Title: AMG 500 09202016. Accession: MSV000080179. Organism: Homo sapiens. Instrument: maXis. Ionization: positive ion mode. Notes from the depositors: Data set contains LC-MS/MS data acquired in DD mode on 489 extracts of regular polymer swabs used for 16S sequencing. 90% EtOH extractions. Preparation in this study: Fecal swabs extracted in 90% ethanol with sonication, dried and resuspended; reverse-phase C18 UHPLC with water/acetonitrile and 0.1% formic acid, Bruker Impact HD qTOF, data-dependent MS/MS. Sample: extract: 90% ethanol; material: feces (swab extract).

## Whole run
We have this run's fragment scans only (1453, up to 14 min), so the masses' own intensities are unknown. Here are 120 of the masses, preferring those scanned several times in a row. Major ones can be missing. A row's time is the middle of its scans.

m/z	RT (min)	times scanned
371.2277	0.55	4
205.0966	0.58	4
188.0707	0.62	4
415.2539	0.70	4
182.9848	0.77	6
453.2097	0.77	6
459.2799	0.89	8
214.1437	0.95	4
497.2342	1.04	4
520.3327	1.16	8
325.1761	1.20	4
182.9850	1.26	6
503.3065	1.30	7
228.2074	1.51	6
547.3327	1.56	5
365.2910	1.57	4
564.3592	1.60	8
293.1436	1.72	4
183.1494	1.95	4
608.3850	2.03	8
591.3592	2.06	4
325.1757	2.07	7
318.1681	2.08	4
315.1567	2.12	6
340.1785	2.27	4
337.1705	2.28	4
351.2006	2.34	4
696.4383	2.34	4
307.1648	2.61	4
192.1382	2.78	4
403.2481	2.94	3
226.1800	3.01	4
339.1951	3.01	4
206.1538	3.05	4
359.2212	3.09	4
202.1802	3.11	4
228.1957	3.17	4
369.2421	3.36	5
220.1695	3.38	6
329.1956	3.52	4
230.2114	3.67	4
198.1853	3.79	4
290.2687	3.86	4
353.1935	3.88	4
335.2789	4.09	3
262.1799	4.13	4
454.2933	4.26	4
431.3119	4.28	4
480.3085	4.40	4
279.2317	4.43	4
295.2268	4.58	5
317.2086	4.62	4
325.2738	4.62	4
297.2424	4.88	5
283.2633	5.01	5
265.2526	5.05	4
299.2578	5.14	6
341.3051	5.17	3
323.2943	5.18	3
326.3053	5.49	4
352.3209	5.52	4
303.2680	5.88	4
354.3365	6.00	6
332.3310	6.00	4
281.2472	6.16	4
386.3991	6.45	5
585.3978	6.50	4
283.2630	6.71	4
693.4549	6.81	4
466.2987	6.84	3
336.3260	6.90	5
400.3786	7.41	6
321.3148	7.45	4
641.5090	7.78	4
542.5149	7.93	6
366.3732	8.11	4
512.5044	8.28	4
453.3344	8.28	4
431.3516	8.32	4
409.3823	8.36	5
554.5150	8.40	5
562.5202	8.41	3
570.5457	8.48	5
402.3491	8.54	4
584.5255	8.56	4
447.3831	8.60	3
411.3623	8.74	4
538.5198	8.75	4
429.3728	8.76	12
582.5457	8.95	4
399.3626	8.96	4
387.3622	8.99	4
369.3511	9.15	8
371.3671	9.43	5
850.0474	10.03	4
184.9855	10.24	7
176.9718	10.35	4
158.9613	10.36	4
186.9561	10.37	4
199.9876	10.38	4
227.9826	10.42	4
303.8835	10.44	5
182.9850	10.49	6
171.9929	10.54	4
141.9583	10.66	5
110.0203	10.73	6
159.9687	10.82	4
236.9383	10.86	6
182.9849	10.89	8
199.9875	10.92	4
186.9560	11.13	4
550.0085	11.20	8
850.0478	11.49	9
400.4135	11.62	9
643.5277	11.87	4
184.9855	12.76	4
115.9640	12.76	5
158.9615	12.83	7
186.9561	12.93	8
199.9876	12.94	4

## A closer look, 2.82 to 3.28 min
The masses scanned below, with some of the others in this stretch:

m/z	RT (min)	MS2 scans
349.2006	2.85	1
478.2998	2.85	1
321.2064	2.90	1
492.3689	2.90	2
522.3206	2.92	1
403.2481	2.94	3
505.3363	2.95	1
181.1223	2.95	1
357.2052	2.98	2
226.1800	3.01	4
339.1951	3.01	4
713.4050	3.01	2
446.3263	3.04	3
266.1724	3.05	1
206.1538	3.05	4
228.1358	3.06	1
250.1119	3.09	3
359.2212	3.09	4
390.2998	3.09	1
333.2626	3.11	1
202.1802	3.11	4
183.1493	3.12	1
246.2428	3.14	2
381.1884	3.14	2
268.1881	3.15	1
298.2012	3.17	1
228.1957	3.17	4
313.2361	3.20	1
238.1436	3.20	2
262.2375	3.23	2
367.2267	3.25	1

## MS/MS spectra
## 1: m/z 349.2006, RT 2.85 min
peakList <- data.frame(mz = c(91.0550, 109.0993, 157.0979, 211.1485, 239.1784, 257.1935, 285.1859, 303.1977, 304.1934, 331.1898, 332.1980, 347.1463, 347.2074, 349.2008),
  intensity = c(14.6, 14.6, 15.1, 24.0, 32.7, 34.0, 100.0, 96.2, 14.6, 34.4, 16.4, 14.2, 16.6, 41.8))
Ion C20H29O5+, likely [M+H]+ of C20H28O5; structure open.

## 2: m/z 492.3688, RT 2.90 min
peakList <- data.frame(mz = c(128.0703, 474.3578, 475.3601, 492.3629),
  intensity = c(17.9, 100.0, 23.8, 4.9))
Ion C29H50NO5+, likely [M+H]+ of C29H49NO5; structure open. Likely class: Steroids and steroid derivatives.
Peak formulas, by exact mass:
128.0703 = C6H10NO2+
474.3578 = C29H48NO4+ (H2O lost)
492.3629 = precursor

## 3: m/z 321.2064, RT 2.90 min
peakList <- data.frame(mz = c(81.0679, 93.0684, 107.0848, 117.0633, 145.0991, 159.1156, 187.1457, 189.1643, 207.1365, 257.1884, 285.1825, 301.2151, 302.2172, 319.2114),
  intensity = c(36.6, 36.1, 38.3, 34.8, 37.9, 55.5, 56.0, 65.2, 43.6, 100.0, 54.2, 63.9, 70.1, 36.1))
Tentative composition C19H29O4+. Much of the strong signal is not assigned to this ion.

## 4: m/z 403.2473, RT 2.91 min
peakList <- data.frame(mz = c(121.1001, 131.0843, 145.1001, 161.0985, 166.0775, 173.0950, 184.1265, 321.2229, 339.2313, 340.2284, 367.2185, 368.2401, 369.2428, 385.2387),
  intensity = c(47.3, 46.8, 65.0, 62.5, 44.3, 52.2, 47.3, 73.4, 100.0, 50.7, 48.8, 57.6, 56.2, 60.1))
Precursor loses CH2O2 + H2O to 339.2313. No formula scored well. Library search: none.

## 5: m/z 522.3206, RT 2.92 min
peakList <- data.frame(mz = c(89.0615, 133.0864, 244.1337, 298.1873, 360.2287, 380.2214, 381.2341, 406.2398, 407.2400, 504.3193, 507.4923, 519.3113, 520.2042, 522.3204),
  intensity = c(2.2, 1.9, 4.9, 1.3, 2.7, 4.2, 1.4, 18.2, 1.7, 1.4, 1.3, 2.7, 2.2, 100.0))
Low-mass fragments fit 133.0864 C6H13O3+. No formula scored well. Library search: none.

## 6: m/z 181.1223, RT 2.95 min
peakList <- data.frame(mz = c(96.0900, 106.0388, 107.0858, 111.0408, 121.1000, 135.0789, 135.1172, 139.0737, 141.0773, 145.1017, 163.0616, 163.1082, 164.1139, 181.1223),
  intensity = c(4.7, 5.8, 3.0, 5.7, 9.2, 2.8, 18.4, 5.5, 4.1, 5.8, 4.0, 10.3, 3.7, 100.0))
Ion C11H17O2+, likely [M+H]+ of C11H16O2; structure open.

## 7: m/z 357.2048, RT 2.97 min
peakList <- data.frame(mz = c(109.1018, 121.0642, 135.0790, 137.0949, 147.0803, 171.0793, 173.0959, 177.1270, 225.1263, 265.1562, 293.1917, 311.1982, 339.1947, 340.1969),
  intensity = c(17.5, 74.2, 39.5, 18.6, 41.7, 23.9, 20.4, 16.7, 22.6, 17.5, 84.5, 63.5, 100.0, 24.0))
The ion is C22H29O4+. A better scan would help confirm this.

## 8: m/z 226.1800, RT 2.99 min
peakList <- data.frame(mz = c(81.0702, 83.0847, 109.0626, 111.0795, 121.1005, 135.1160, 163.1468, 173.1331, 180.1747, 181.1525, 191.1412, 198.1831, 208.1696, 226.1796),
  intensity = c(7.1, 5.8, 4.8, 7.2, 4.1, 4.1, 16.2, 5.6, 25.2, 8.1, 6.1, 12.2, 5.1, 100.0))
The ion is C13H24NO2+.
Peak formulas, by exact mass:
81.0702 = C6H9+
83.0847 = C6H11+
111.0795 = C7H11O+
121.1005 = C9H13+
135.1160 = C10H15+ (C3H9NO2 lost)
173.1331 = C13H17+ (2 H2O + NH3 lost)
180.1747 = C12H22N+ (CH2O2 lost)
208.1696 = C13H22NO+ (H2O lost)
226.1796 = precursor

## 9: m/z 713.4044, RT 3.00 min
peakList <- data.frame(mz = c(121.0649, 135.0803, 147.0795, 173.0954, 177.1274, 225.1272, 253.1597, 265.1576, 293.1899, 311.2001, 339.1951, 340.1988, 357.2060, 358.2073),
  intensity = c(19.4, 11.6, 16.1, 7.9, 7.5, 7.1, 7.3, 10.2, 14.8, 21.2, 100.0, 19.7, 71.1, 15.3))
The ion is C44H57O8+. Likely class: Steroids and steroid derivatives.
Peak formulas, by exact mass:
121.0649 = C8H9O+
135.0803 = C9H11O+
147.0795 = C10H11O+
173.0954 = C12H13O+
177.1274 = C12H17O+
225.1272 = C16H17O+
253.1597 = C18H21O+
265.1576 = C19H21O+
293.1899 = C21H25O+
311.2001 = C21H27O2+
339.1951 = C22H27O3+
357.2060 = C22H29O4+

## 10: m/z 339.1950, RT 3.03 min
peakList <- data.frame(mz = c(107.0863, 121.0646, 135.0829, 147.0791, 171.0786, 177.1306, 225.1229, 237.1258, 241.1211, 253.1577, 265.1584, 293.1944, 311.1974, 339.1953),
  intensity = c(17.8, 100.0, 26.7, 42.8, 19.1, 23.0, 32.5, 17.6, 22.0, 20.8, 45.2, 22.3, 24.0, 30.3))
The ion is C22H27O3+.

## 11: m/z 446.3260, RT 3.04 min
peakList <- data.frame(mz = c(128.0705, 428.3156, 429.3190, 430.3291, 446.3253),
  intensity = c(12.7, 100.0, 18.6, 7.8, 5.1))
The ion is C27H44NO4+.
Peak formulas, by exact mass:
128.0705 = C6H10NO2+
428.3156 = C27H42NO3+ (H2O lost)
446.3253 = precursor

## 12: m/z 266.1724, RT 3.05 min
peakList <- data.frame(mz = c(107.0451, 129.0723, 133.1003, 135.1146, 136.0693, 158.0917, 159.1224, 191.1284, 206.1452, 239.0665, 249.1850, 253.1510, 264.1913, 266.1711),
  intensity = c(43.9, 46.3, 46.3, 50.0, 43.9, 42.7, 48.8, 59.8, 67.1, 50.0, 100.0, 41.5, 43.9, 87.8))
The ion is C13H25NNaO3+. This ion alone may not settle the call.

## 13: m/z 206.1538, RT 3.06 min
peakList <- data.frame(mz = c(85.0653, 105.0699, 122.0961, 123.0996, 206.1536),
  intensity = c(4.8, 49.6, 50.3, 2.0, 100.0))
Ion C13H20NO+, likely [M+H]+ of C13H19NO; structure open. Likely class: Fatty Acyls.
Candidates for C13H19NO [M+H]+, with the chance of each:
N-(2-phenylethyl)pentanamide, CCCCC(=O)NCCc1ccccc1 (0.19)
3-methyl-n-(2-phenylethyl)butanamide, CC(C)CC(=O)NCCc1ccccc1 (0.19)
2-Methylbutyric acid 2-phenylethylamide, CCC(C)C(=O)NCCc1ccccc1 (0.03)
something else (0.59)
Peak formulas, by exact mass:
85.0653 = C5H9O+
105.0699 = C8H9+
122.0961 = C8H12N+ (C5H8O lost)
206.1536 = precursor

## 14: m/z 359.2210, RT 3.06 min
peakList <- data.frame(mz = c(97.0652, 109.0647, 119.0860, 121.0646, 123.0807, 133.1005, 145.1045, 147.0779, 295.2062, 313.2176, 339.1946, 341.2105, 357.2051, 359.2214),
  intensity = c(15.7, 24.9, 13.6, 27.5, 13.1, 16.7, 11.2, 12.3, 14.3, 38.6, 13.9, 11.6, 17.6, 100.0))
The ion is C22H31O4+. Likely class: Steroids and steroid derivatives.
Peak formulas, by exact mass:
97.0652 = C6H9O+
109.0647 = C7H9O+
119.0860 = C9H11+
121.0646 = C8H9O+
123.0807 = C8H11O+
133.1005 = C10H13+
295.2062 = C21H27O+ (CH2O2 + H2O lost)
313.2176 = C21H29O2+ (CH2O2 lost)
341.2105 = C22H29O3+ (H2O lost)
359.2214 = precursor

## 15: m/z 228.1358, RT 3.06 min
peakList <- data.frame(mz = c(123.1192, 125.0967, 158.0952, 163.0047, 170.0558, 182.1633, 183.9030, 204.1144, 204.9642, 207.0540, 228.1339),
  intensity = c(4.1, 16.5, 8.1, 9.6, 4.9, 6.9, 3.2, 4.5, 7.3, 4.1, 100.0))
Appears at about the same time as scan 13, and the two masses fit one molecule, C13H19NO, as [M+H]+ there and [M+Na]+ here. Without that clue: Low-mass fragments fit 170.0558 C6H8N3O3+, 125.0967 C8H13O+. No formula scored well. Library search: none.

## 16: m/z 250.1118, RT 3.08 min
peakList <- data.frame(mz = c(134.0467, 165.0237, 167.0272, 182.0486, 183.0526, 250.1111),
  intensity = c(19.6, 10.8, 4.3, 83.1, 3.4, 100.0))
Tentative composition C11H16N5S+. A better scan would help confirm this.
Candidates for C11H15N5S [M+H]+, with the chance of each:
N-(3-methylbut-2-enyl)-2-methylsulfanyl-7H-purin-6-amine, CSc1nc(NCC=C(C)C)c2[nH]cnc2n1 (0.26)
something else (0.74)
Peak formulas, by exact mass:
134.0467 = C5H4N5+
165.0237 = C6H5N4S+ (C5H11N lost)
182.0486 = C6H8N5S+ (C5H8 lost)
250.1111 = precursor

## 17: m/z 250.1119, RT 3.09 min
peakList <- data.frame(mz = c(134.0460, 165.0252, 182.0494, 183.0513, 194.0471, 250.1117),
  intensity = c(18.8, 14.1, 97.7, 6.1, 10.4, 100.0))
Tentative composition C11H16N5S+. A better scan would help confirm this.
Candidates for C11H15N5S [M+H]+, with the chance of each:
N-(3-methylbut-2-enyl)-2-methylsulfanyl-7H-purin-6-amine, CSc1nc(NCC=C(C)C)c2[nH]cnc2n1 (0.26)
something else (0.74)
Peak formulas, by exact mass:
134.0460 = C5H4N5+
182.0494 = C6H8N5S+ (C5H8 lost)
250.1117 = precursor

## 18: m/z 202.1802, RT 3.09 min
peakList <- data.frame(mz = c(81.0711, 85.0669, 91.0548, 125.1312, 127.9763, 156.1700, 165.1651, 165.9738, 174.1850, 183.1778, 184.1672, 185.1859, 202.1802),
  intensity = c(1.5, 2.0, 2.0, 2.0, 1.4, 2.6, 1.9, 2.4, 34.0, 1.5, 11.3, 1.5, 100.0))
Ion C11H24NO2+, likely [M+H]+ of C11H23NO2; structure open. A better scan would help confirm this.
Peak formulas, by exact mass:
91.0548 = C7H7+
174.1850 = C10H24NO+ (CO lost)
202.1802 = precursor

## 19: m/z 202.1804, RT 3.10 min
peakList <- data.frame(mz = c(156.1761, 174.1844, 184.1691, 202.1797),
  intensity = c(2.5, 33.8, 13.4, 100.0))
Ion C11H24NO2+, likely [M+H]+ of C11H23NO2; structure open.
Candidates for C11H23NO2 [M+H]+, with the chance of each:
CCCCCCCCN(C=O)CCO (in silico) (0.18)
something else (0.82)
Peak formulas, by exact mass:
174.1844 = C10H24NO+ (CO lost)
184.1691 = C11H22NO+ (H2O lost)
202.1797 = precursor

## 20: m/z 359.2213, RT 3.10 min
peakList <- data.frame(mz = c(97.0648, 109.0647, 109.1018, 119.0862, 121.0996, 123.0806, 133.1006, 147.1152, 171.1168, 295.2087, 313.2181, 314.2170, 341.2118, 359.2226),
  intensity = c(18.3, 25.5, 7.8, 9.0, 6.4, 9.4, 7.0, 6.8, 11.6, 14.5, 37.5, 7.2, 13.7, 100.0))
Ion C22H31O4+, likely [M+H]+ of C22H30O4; structure open. Likely class: Steroids and steroid derivatives.
Candidates for C22H30O4 [M+H]+, with the chance of each:
CC(=O)C1(OC=O)CCC2C3CCC4=CC(=O)CCC4(C)C3CCC21C (0.04)
CC1CC2C3CCC4=CC(=O)CCC4(C)C3CCC2(C)C1C(=O)C(=O)O (0.04)
3-hydroxy-9-oxo-9,10-seco-23,24-bisnor-1,3,5-cholatrienoate, Cc1ccc(O)cc1CCC1C(=O)CCC2(C)C(C(C)C(=O)O)CCC12 (0.03)
CC(C(=O)O)C1CCC2C3CCC4=CC(=O)CCC4(C)C3CC(=O)C12C (in silico) (0.03)
something else (0.86)
Peak formulas, by exact mass:
97.0648 = C6H9O+
109.0647 = C7H9O+
109.1018 = C8H13+
119.0862 = C9H11+
123.0806 = C8H11O+
133.1006 = C10H13+
171.1168 = C13H15+
341.2118 = C22H29O3+ (H2O lost)
359.2226 = precursor

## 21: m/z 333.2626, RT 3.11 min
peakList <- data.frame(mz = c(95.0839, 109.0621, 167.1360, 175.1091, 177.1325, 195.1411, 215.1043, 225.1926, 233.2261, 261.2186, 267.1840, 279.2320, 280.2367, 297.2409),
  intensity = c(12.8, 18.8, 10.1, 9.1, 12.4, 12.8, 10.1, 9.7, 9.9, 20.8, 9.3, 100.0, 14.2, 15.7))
Tentative composition C18H37O5+.

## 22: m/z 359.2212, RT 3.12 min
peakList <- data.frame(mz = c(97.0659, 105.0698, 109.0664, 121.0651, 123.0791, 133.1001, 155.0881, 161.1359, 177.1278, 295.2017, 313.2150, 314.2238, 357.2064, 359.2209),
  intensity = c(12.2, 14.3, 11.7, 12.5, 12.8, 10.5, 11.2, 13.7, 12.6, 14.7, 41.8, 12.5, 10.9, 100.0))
The ion is C22H31O4+.

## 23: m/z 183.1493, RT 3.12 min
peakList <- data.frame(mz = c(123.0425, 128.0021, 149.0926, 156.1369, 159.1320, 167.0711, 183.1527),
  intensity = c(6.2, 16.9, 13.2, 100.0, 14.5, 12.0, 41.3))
The ion is C10H19N2O+. A better scan would help confirm this.

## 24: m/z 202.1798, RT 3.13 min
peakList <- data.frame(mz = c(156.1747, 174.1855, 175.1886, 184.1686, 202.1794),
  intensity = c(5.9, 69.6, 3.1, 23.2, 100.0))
Ion C11H24NO2+, likely [M+H]+ of C11H23NO2; structure open. A better scan would help confirm this.
Peak formulas, by exact mass:
156.1747 = C10H22N+ (CH2O2 lost)
174.1855 = C10H24NO+ (CO lost)
184.1686 = C11H22NO+ (H2O lost)
202.1794 = precursor

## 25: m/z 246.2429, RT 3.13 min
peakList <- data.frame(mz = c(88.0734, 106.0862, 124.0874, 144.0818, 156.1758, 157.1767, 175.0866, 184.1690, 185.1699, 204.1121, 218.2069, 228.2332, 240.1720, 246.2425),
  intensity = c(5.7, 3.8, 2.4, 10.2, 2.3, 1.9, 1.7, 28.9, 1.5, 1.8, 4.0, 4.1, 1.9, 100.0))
The ion is C14H32NO2+. A better scan would help confirm this.
Peak formulas, by exact mass:
106.0862 = C4H12NO2+
184.1690 = C11H22NO+
228.2332 = C14H30NO+ (H2O lost)
246.2425 = precursor

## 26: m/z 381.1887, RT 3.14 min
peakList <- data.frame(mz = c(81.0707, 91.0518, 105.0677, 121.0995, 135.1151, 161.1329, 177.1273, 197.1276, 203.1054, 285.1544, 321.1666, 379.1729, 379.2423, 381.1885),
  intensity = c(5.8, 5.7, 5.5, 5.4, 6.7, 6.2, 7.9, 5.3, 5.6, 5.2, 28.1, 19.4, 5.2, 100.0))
Tentative composition C18H30NaO7+.

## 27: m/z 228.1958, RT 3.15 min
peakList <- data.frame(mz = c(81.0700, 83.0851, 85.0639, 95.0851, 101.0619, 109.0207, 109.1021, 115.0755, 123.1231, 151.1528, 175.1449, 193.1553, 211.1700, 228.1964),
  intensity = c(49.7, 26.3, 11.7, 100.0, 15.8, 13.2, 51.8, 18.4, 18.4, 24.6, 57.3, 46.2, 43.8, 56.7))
Precursor loses NH3 to 211.1700. Low-mass fragments fit 115.0755 C6H11O2+, 95.0851 C7H11+, 83.0851 C6H11+, 81.0700 C6H9+. No formula scored well. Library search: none.

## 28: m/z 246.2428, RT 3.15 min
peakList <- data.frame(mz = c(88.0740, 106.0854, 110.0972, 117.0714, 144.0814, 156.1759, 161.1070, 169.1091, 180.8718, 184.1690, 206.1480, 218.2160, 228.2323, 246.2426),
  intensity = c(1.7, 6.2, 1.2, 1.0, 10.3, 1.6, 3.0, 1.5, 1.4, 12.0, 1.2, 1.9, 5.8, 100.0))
The ion is C14H32NO2+.
Peak formulas, by exact mass:
106.0854 = C4H12NO2+
110.0972 = C7H12N+
184.1690 = C11H22NO+
228.2323 = C14H30NO+ (H2O lost)
246.2426 = precursor

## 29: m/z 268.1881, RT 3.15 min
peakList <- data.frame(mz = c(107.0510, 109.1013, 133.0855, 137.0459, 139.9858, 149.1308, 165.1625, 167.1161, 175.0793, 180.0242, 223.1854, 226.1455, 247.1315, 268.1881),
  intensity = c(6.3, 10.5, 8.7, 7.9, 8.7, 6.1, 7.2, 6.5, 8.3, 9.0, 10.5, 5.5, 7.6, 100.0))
The ion is C13H27NNaO3+. This ion alone may not settle the call.

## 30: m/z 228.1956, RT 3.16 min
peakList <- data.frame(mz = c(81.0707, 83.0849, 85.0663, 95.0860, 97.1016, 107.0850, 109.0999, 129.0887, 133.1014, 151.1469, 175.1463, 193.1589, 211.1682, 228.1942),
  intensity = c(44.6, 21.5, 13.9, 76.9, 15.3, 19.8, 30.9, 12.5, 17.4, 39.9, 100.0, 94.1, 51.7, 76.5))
Precursor loses NH3 to 211.1682, H2O + NH3 to 193.1589. Low-mass fragments fit 97.1016 C7H13+, 95.0860 C7H11+, 83.0849 C6H11+. No formula scored well. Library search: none.

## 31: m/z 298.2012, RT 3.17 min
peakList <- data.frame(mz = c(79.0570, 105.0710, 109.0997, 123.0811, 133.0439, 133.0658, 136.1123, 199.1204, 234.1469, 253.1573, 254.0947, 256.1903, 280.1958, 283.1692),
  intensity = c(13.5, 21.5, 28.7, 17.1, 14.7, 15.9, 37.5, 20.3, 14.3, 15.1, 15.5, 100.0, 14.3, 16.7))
The ion is C16H28NO4+.

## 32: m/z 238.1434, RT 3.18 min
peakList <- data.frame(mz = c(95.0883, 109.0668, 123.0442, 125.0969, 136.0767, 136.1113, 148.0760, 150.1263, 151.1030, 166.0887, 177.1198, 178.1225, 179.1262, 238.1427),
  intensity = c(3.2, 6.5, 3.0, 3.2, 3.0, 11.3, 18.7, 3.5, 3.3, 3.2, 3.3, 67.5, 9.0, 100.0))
Ion C13H20NO3+, likely [M+H]+ of C13H19NO3; structure open. A better scan would help confirm this.
Peak formulas, by exact mass:
123.0442 = C7H7O2+
125.0969 = C8H13O+
136.1113 = C9H14N+
148.0760 = C9H10NO+ (C4H10O2 lost)
178.1225 = C11H16NO+ (C2H4O2 lost)
238.1427 = precursor

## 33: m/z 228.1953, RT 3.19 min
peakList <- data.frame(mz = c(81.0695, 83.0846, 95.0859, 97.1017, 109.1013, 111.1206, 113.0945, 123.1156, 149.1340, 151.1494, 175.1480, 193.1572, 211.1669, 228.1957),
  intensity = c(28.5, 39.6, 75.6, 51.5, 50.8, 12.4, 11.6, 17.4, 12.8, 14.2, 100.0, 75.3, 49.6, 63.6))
The ion is C13H26NO2+. A better scan would help confirm this.
Peak formulas, by exact mass:
81.0695 = C6H9+
83.0846 = C6H11+
95.0859 = C7H11+
97.1017 = C7H13+
109.1013 = C8H13+
175.1480 = C13H19+ (2 H2O + NH3 lost)
228.1957 = precursor

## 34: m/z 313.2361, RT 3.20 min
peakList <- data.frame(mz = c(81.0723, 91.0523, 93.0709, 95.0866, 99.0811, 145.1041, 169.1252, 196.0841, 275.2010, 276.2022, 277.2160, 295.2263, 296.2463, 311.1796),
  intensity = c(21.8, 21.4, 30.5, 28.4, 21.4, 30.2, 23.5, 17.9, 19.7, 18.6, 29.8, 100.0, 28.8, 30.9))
The ion is C18H33O4+. A better scan would help confirm this. Much of the strong signal is not assigned to this ion.

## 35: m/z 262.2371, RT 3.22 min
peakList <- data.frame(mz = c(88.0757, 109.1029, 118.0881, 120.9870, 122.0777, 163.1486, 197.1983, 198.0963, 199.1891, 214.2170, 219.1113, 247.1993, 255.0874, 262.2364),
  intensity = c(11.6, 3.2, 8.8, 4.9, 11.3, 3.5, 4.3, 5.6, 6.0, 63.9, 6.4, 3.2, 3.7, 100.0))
Tentative composition C14H32NO3+. A better scan would help confirm this.
Peak formulas, by exact mass:
88.0757 = C4H10NO+
163.1486 = C12H19+
214.2170 = C13H28NO+ (CH4O2 lost)
262.2364 = precursor

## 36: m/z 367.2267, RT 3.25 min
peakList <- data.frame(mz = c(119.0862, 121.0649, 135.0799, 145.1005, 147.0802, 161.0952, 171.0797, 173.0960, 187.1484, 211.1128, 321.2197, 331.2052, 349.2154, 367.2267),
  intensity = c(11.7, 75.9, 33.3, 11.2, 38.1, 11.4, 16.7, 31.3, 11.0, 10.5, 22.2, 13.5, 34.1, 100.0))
The ion is C24H31O3+. Likely class: Steroids and steroid derivatives.
Peak formulas, by exact mass:
119.0862 = C9H11+
121.0649 = C8H9O+
135.0799 = C9H11O+
145.1005 = C11H13+
147.0802 = C10H11O+
161.0952 = C11H13O+
171.0797 = C12H11O+
173.0960 = C12H13O+
187.1484 = C14H19+
331.2052 = C24H27O+ (2 H2O lost)
349.2154 = C24H29O2+ (H2O lost)
367.2267 = precursor

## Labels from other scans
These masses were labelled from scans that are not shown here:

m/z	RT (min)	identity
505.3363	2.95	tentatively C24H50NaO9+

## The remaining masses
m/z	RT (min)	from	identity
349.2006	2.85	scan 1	probably C20H28O5 [M+H]+
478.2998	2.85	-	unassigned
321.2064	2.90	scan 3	tentatively C19H29O4+ (the spectrum may be mixed)
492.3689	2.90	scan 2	probably C29H49NO5 [M+H]+
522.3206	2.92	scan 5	unassigned
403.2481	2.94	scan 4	unassigned
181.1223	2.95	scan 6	probably C11H16O2 [M+H]+
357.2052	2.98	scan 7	probably C22H29O4+
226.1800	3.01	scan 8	C13H24NO2+
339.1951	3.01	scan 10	probably C22H27O3+
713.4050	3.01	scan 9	C44H57O8+
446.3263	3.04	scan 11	C27H44NO4+
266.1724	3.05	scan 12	probably C13H25NNaO3+
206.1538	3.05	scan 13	probably C13H19NO [M+H]+
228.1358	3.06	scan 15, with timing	probably [M+Na]+ of the molecule that gives 206.1538 (C13H19NO)
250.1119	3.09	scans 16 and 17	tentatively C11H16N5S+
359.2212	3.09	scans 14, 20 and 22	probably C22H30O4 [M+H]+
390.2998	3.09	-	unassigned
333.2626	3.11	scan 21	tentatively C18H37O5+
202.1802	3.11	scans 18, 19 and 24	probably C11H23NO2 [M+H]+
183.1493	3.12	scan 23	probably C10H19N2O+
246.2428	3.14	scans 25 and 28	probably C14H32NO2+
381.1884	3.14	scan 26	tentatively C18H30NaO7+
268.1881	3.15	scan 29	probably C13H27NNaO3+
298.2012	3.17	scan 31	probably C16H28NO4+
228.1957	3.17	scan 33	probably C13H26NO2+
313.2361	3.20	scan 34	probably C18H33O4+ (the spectrum may be mixed)
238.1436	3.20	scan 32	probably C13H19NO3 [M+H]+
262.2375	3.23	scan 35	tentatively C14H32NO3+
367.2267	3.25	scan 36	C24H31O3+

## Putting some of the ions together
- At 3.05 min, 2 masses probably come from one molecule, C13H19NO: 206.1538 [M+H]+ and 228.1358 [M+Na]+.